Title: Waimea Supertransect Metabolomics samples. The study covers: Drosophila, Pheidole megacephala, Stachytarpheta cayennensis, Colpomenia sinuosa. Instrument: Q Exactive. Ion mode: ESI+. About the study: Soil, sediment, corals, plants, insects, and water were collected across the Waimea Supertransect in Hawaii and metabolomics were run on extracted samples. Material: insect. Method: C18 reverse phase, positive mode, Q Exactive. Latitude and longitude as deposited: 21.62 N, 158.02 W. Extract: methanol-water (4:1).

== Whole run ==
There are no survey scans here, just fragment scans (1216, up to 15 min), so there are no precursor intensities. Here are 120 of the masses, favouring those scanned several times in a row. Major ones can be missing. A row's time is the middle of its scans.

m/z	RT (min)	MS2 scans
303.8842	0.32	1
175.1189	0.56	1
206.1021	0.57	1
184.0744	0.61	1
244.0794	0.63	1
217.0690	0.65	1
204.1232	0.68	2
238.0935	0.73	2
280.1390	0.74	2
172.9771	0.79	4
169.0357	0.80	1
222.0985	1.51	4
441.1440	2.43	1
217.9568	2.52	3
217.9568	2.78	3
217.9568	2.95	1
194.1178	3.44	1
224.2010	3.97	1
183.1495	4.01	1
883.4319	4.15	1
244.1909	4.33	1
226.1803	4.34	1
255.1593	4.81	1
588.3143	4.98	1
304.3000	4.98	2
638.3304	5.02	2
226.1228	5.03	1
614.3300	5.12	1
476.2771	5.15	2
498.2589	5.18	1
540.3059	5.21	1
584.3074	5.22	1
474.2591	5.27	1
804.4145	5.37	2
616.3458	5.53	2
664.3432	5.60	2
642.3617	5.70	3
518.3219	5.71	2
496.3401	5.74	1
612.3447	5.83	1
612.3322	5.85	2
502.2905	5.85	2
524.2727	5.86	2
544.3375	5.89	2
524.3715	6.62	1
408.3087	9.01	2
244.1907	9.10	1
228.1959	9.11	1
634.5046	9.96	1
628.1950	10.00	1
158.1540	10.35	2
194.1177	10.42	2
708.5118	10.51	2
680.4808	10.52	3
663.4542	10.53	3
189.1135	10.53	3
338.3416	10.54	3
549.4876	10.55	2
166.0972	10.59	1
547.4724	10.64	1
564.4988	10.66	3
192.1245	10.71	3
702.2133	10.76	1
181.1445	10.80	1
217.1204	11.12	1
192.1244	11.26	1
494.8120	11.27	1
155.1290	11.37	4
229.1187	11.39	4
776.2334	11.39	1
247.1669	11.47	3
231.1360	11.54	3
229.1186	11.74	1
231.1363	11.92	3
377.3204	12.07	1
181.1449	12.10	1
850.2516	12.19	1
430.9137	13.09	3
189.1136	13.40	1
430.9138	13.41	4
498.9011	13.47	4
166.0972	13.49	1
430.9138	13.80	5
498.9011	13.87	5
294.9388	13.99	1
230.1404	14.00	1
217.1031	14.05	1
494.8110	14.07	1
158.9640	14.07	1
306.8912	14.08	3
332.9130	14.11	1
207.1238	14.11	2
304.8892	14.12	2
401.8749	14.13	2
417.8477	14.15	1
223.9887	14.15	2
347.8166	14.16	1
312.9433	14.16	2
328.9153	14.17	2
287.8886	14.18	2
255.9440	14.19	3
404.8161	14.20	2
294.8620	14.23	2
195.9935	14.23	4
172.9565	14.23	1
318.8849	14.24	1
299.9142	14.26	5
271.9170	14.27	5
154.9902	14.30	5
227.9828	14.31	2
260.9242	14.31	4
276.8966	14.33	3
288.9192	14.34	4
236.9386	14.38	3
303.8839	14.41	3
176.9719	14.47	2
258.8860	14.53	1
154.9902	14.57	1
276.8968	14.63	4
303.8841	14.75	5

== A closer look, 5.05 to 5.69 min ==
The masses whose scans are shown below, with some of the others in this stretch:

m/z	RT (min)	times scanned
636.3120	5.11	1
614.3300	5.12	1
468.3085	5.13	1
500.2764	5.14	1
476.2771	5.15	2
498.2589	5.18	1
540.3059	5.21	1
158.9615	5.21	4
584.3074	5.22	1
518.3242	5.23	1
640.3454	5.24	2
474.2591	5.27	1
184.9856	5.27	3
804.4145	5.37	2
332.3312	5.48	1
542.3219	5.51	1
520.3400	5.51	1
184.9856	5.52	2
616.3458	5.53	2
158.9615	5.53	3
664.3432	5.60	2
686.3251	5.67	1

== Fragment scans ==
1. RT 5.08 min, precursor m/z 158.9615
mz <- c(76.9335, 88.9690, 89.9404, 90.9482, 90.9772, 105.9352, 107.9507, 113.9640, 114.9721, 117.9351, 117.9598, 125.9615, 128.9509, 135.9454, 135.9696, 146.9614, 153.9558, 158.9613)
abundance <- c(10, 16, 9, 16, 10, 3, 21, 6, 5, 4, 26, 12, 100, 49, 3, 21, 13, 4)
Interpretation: Reads as salt cluster ion.

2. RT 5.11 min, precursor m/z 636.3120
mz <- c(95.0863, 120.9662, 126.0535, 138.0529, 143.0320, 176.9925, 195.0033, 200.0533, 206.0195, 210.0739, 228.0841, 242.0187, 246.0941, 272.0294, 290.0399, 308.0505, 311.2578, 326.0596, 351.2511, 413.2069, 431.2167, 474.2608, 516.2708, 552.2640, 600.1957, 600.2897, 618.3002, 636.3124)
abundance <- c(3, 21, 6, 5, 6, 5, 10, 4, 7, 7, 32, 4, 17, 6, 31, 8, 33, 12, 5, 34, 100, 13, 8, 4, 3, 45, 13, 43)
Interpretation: Ion C27H52NNaO12P+, likely [M+Na]+ of C27H52NO12P; structure open. Class: Glycerophospholipids. This ion alone may not settle the call.
Annotated peaks: 126.0535 C4H9NNaO2+; 138.0529 C5H9NNaO2+; 143.0320 C4H8NaO4+; 176.9925 C3H7NaO5P+; 195.0033 C3H9NaO6P+; 200.0533 C6H11NNaO5+; 206.0195 C4H10NNaO5P+; 210.0739 C8H13NNaO4+; 311.2578 C17H36NaO3+; 351.2511 C19H36NaO4+; 413.2069 C19H35NaO6P+; 431.2167 C20H33NO9+•; 474.2608 C21H42NNaO7P+ (C6H10O5 lost); 516.2708 C23H44NNaO8P+ (C4H8O4 lost); 636.3124 C27H52NNaO12P+ (precursor)

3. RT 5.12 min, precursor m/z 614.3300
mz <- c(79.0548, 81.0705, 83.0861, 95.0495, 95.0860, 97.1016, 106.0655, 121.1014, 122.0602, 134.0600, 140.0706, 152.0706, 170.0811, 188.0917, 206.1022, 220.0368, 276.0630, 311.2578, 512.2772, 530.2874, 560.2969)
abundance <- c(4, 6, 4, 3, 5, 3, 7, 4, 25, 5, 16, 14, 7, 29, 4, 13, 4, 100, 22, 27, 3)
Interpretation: Comes out with scan 2, and the two masses fit one molecule, C27H52NO12P, as [M+Na]+ there and [M+H]+ here. That would make the ion C27H53NO12P+.
Ranked candidates for C27H52NO12P [M+H]+: CCCCCCC=CCCCCCCCC(=O)OCC(O)COP(=O)(O)OCCNCC1(O)OCC(O)C(O)C1O (in silico) (0.13); CCCCCCC=CCCCCCCCC(=O)OC(CO)COP(=O)(O)OCCNCC1(O)OCC(O)C(O)C1O (in silico) (0.06); not listed (0.81)
Annotated peaks: 81.0705 C6H9+; 83.0861 C6H11+; 95.0860 C7H11+; 106.0655 C7H8N+; 122.0602 C7H8NO+; 134.0600 C8H8NO+; 140.0706 C7H10NO2+; 152.0706 C8H10NO2+; 170.0811 C8H12NO3+; 188.0917 C8H14NO4+; 206.1022 C8H16NO5+; 220.0368 C11H8O5+•

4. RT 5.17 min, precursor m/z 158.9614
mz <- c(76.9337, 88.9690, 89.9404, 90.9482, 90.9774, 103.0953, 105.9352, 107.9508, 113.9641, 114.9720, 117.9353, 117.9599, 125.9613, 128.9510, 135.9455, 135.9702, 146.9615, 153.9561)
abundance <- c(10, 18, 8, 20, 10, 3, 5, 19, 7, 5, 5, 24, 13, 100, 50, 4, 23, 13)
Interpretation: Reads as salt cluster ion.

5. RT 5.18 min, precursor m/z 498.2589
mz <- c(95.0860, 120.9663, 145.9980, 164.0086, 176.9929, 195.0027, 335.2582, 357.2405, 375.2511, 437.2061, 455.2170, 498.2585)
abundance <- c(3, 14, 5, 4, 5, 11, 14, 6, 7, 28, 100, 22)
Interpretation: The ion is C23H42NNaO7P+.

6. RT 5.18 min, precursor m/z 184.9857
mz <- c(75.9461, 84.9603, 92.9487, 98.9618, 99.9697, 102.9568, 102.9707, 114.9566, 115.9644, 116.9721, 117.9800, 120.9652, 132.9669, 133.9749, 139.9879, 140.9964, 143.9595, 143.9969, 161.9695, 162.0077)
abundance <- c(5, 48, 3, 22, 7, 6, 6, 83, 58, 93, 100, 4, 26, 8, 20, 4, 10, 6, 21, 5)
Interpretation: Reads as inorganic or metal-containing ion.

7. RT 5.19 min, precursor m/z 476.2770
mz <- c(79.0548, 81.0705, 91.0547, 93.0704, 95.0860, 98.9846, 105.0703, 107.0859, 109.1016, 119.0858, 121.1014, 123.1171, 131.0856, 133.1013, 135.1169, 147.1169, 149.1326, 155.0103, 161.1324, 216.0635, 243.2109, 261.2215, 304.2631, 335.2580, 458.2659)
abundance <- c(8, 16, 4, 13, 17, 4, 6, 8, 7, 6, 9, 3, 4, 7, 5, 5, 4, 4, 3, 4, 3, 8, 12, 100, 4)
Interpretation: [M+H]+ of LPE 18:3, C23H42NO7P (rule-based lipid annotation).
Annotated peaks: 79.0548 C6H7+; 81.0705 C6H9+; 91.0547 C7H7+; 93.0704 C7H9+; 95.0860 C7H11+; 98.9846 H4O4P+; 105.0703 C8H9+; 107.0859 C8H11+; 109.1016 C8H13+; 119.0858 C9H11+; 121.1014 C9H13+; 131.0856 C10H11+; 133.1013 C10H13+; 135.1169 C10H15+; 147.1169 C11H15+; 155.0103 C3H8O5P+; 261.2215 C18H29O+

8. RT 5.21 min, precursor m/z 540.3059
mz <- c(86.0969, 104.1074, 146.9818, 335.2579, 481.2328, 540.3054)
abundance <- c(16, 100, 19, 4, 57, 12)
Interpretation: Ion C26H48NNaO7P+, likely [M+Na]+ of C26H48NO7P; structure open. Class: Glycerophospholipids.
Annotated peaks: 86.0969 C5H12N+; 104.1074 C5H14NO+; 146.9818 C2H5NaO4P+; 335.2579 C19H36NaO3+; 481.2328 C23H39NaO7P+ (C3H9N lost); 540.3054 C26H48NNaO7P+ (precursor)

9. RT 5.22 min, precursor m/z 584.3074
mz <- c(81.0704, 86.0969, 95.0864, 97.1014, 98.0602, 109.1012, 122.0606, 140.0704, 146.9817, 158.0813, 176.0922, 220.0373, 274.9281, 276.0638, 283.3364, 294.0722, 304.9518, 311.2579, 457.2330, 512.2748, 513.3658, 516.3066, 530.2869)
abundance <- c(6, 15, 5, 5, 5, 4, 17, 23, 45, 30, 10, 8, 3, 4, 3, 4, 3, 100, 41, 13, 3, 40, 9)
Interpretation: Low-mass fragments fit 158.0813 C7H12NO3+, 122.0606 C7H8NO+, 97.1014 C7H13+, 86.0969 C5H12N+, 81.0704 C6H9+.

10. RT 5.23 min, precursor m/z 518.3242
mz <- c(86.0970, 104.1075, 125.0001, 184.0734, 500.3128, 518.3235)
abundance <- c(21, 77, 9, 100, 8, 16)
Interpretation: Elutes with scan 8, and the two masses fit one molecule, C26H48NO7P, as [M+Na]+ there and [M+H]+ here. Fragments are those of a lysophosphatidylcholine. Mass fits LPC 18:3, C26H48NO7P, as [M+H]+.
Annotated peaks: 86.0970 C5H12N+; 104.1075 C5H14NO+; 125.0001 C2H6O4P+; 184.0734 C5H15NO4P+; 518.3235 C26H49NO7P+ (precursor)

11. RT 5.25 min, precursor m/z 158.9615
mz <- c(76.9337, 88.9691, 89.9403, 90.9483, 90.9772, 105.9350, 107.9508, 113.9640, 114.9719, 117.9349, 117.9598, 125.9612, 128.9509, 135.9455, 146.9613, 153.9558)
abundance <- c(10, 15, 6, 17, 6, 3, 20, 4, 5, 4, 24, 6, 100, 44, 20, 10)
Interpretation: Reads as salt cluster ion.

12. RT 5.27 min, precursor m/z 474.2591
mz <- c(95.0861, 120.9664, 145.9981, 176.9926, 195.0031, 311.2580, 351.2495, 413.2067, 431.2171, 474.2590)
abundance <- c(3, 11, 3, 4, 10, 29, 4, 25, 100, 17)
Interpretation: A weak lead: LPE 16:1, C21H42NO7P, [M+Na]+.
Annotated peaks: 176.9926 C3H7NaO5P+; 195.0031 C3H9NaO6P+; 413.2067 C19H35NaO6P+ (C2H7NO lost); 431.2171 C19H37NaO7P+ (C2H5N lost); 474.2590 C21H42NNaO7P+ (precursor)

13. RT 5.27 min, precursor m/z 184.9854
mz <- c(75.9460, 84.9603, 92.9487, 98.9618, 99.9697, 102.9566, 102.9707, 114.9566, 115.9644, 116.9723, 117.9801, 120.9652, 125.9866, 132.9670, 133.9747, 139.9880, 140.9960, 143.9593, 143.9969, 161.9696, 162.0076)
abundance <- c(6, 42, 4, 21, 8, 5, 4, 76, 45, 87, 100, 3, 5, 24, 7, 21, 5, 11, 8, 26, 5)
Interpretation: Reads as inorganic or metal-containing ion.

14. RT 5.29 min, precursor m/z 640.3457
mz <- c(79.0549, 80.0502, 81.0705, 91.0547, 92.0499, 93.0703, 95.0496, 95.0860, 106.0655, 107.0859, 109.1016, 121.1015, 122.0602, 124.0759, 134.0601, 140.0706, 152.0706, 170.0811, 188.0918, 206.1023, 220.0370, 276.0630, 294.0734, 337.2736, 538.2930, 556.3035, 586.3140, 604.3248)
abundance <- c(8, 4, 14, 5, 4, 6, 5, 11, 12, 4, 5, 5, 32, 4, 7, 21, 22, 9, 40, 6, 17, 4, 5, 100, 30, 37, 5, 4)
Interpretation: Ion C29H55NO12P+, likely [M+H]+ of C29H54NO12P; structure open.
Ranked candidates for C29H54NO12P [M+H]+: CCCCCC=CCC=CCCCCCCCC(=O)OCC(O)COP(=O)(O)OCCNCC1(O)OCC(O)C(O)C1O (0.39); CCCCCC=CCC=CCCCCCCCC(=O)OC(CO)COP(=O)(O)OCCNCC1(O)OCC(O)C(O)C1O (0.27); Hexosyl LPE 18:2, CCCCCC=CCC=CCCCCCCCC(=O)OC(CO)COP(=O)(O)OCCNC1OC(CO)C(O)C(O)C1O (0.06); not listed (0.28)
Annotated peaks: 79.0549 C6H7+; 80.0502 C5H6N+; 81.0705 C6H9+; 91.0547 C7H7+; 93.0703 C7H9+; 95.0496 C6H7O+; 95.0860 C7H11+; 106.0655 C7H8N+; 107.0859 C8H11+; 109.1016 C8H13+; 121.1015 C9H13+; 122.0602 C7H8NO+; 134.0601 C8H8NO+; 140.0706 C7H10NO2+; 152.0706 C8H10NO2+; 170.0811 C8H12NO3+; 188.0918 C8H14NO4+; 206.1023 C8H16NO5+; 220.0370 C7H11NO5P+

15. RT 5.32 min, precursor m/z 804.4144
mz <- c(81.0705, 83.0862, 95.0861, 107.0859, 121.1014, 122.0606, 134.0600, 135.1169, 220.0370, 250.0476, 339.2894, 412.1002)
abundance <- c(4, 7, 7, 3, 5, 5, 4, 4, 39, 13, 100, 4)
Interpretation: Low-mass fragments fit 122.0606 C7H8NO+, 121.1014 C9H13+, 95.0861 C7H11+, 83.0862 C6H11+.

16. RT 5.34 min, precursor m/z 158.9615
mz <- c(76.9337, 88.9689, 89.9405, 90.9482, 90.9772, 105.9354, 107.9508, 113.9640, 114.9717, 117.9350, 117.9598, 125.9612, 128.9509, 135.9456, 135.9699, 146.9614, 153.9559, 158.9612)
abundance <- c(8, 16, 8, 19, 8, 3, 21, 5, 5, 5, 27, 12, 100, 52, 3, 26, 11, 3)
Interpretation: Reads as salt cluster ion.

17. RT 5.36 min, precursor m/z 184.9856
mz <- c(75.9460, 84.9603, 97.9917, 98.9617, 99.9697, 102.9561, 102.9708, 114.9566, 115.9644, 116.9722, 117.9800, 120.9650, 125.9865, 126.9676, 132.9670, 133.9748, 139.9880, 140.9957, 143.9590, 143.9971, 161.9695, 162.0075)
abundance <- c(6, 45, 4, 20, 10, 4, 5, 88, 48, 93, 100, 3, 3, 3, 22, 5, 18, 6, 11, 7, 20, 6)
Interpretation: Reads as inorganic or metal-containing ion.

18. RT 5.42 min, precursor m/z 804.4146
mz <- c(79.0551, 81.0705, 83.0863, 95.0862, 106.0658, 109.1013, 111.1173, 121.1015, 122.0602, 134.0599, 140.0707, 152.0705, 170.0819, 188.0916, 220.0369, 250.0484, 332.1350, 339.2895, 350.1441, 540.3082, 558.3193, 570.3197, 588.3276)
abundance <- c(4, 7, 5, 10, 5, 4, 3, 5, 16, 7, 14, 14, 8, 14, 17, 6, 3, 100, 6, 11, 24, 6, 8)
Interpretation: Low-mass fragments fit 170.0819 C8H12NO3+, 140.0707 C7H10NO2+, 122.0602 C7H8NO+, 121.1015 C9H13+, 106.0658 C7H8N+, 95.0862 C7H11+, 81.0705 C6H9+.

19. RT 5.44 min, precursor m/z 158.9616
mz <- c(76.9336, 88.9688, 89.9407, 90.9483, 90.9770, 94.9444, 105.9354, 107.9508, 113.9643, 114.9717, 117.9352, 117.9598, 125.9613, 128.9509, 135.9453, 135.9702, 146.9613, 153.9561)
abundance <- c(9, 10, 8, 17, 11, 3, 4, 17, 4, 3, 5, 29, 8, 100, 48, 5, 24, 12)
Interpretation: Reads as salt cluster ion.

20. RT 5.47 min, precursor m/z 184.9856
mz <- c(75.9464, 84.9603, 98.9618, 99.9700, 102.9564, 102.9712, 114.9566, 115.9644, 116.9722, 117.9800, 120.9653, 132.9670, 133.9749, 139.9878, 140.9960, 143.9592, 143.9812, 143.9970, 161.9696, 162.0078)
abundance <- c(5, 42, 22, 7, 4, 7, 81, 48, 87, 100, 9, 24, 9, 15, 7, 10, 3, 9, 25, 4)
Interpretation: Reads as inorganic or metal-containing ion.

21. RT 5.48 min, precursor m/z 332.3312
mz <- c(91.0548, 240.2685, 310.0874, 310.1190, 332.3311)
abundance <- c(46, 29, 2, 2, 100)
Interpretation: Tentatively Benzyl-dimethyl-tetradecylammonium, CCCCCCCCCCCCCC[N+](C)(C)Cc1ccccc1 or a related isomer (C23H42N, [M]+).
Annotated peaks: 91.0548 C7H7+; 240.2685 C16H34N+ (C7H8 lost); 332.3311 C23H42N+ (precursor)

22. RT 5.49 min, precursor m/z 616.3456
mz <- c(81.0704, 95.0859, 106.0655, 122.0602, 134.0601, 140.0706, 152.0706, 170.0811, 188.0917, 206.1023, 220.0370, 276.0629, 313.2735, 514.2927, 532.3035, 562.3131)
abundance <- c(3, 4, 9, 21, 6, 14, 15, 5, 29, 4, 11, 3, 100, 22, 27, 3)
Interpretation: Ion C27H55NO12P+, likely [M+H]+ of C27H54NO12P; structure open.
Ranked candidates for C27H54NO12P [M+H]+: CCCCCCCCCCCCCCCC(=O)OCC(O)COP(=O)(O)OCCNCC1(O)OCC(O)C(O)C1O (0.41); CCCCCCCCCCCCCCCC(=O)OC(CO)COP(=O)(O)OCCNCC1(O)OCC(O)C(O)C1O (0.13); not listed (0.46)
Annotated peaks: 95.0859 C7H11+; 106.0655 C7H8N+; 122.0602 C7H8NO+; 134.0601 C8H8NO+; 140.0706 C7H10NO2+; 152.0706 C8H10NO2+; 170.0811 C8H12NO3+; 188.0917 C8H14NO4+; 220.0370 C7H11NO5P+

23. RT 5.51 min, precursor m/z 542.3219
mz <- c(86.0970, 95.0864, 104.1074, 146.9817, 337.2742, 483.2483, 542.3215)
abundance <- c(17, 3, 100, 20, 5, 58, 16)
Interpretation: Ion C26H50NNaO7P+, likely [M+Na]+ of C26H50NO7P; structure open.
Annotated peaks: 86.0970 C5H12N+; 104.1074 C5H14NO+; 146.9817 C2H5NaO4P+; 337.2742 C21H37O3+; 542.3215 C26H50NNaO7P+ (precursor)

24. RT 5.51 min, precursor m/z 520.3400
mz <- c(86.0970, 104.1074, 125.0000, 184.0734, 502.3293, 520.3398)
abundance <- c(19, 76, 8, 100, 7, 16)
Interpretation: Comes out with scan 23, and together they fit one molecule, C26H50NO7P, as [M+Na]+ there and [M+H]+ here. lysophosphatidylcholine; LPC 18:2; C26H50NO7P; [M+H]+.
Annotated peaks: 86.0970 C5H12N+; 104.1074 C5H14NO+; 125.0000 C2H6O4P+; 184.0734 C5H15NO4P+; 520.3398 C26H51NO7P+ (precursor)

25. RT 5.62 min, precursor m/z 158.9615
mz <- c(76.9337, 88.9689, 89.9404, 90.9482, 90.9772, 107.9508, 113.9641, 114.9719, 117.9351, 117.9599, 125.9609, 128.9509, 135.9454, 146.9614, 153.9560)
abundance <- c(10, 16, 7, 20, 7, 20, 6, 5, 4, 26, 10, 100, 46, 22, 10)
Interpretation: Reads as salt cluster ion.

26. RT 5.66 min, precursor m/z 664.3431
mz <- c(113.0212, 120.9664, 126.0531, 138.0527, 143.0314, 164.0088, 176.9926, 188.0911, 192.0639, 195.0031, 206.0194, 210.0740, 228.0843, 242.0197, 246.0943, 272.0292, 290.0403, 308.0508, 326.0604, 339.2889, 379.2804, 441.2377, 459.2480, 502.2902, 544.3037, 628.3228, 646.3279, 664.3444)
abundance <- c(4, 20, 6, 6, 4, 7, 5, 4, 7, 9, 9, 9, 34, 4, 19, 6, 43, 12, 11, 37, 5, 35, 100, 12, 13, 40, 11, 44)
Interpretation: Best ion formula, uncertain: C29H56NNaO12P+.
Annotated peaks: 126.0531 C4H9NNaO2+; 138.0527 C5H9NNaO2+; 143.0314 C4H8NaO4+; 164.0088 C2H8NNaO4P+; 176.9926 C3H7NaO5P+; 192.0639 C8H11NNaO3+; 195.0031 C3H9NaO6P+; 206.0194 C4H10NNaO5P+; 210.0740 C8H13NNaO4+; 228.0843 C8H15NNaO5+; 290.0403 C8H14NNaO7P+; 339.2889 C19H40NaO3+; 459.2480 C22H37NO9+•; 664.3444 C29H56NNaO12P+ (precursor)

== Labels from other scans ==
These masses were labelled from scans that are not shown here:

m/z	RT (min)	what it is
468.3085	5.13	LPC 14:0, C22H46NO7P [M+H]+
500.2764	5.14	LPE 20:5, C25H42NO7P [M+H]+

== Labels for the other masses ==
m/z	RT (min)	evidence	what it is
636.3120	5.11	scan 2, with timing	probably [M+Na]+ of the molecule that gives 614.3300 (C27H52NO12P)
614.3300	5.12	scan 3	probably C27H52NO12P [M+H]+
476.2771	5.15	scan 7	LPE 18:3, C23H42NO7P [M+H]+
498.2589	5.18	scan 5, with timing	probably [M+Na]+ of the molecule that gives 476.2771 (LPE 18:3)
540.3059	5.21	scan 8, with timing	probably [M+Na]+ of the molecule that gives 518.3242 (LPC 18:3)
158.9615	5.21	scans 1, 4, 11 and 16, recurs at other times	probably a salt cluster ion (perhaps background, or a peak's tail)
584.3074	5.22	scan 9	not assigned
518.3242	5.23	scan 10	LPC 18:3, C26H48NO7P [M+H]+
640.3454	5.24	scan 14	probably C29H54NO12P [M+H]+
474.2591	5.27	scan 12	tentatively LPE 16:1, C21H42NO7P [M+Na]+
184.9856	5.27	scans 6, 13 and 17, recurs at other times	probably an inorganic or metal-containing ion (perhaps background, or a peak's tail)
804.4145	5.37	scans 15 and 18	not assigned
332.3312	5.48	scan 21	tentatively Benzyl-dimethyl-tetradecylammonium or an isomer, C23H42N [M]+, usually a lab contaminant
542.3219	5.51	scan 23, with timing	probably [M+Na]+ of the molecule that gives 520.3400 (LPC 18:2)
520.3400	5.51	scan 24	LPC 18:2, C26H50NO7P [M+H]+
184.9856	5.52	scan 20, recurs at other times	probably an inorganic or metal-containing ion (perhaps background, or a peak's tail)
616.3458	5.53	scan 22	probably C27H54NO12P [M+H]+
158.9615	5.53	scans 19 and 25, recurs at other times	probably a salt cluster ion (perhaps background, or a peak's tail)
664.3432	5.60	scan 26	tentatively C29H56NNaO12P+
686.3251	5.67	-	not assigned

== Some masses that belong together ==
- At 5.12 min, 2 masses probably come from one molecule, C27H52NO12P: 614.3300 [M+H]+ and 636.3120 [M+Na]+.
- At 5.15 min, 2 masses probably come from one molecule, LPE 18:3 (C23H42NO7P): 476.2771 [M+H]+ and 498.2589 [M+Na]+.
- At 5.23 min, 2 masses probably come from one molecule, LPC 18:3 (C26H48NO7P): 518.3242 [M+H]+ and 540.3059 [M+Na]+.
- At 5.51 min, 2 masses probably come from one molecule, LPC 18:2 (C26H50NO7P): 520.3400 [M+H]+ and 542.3219 [M+Na]+.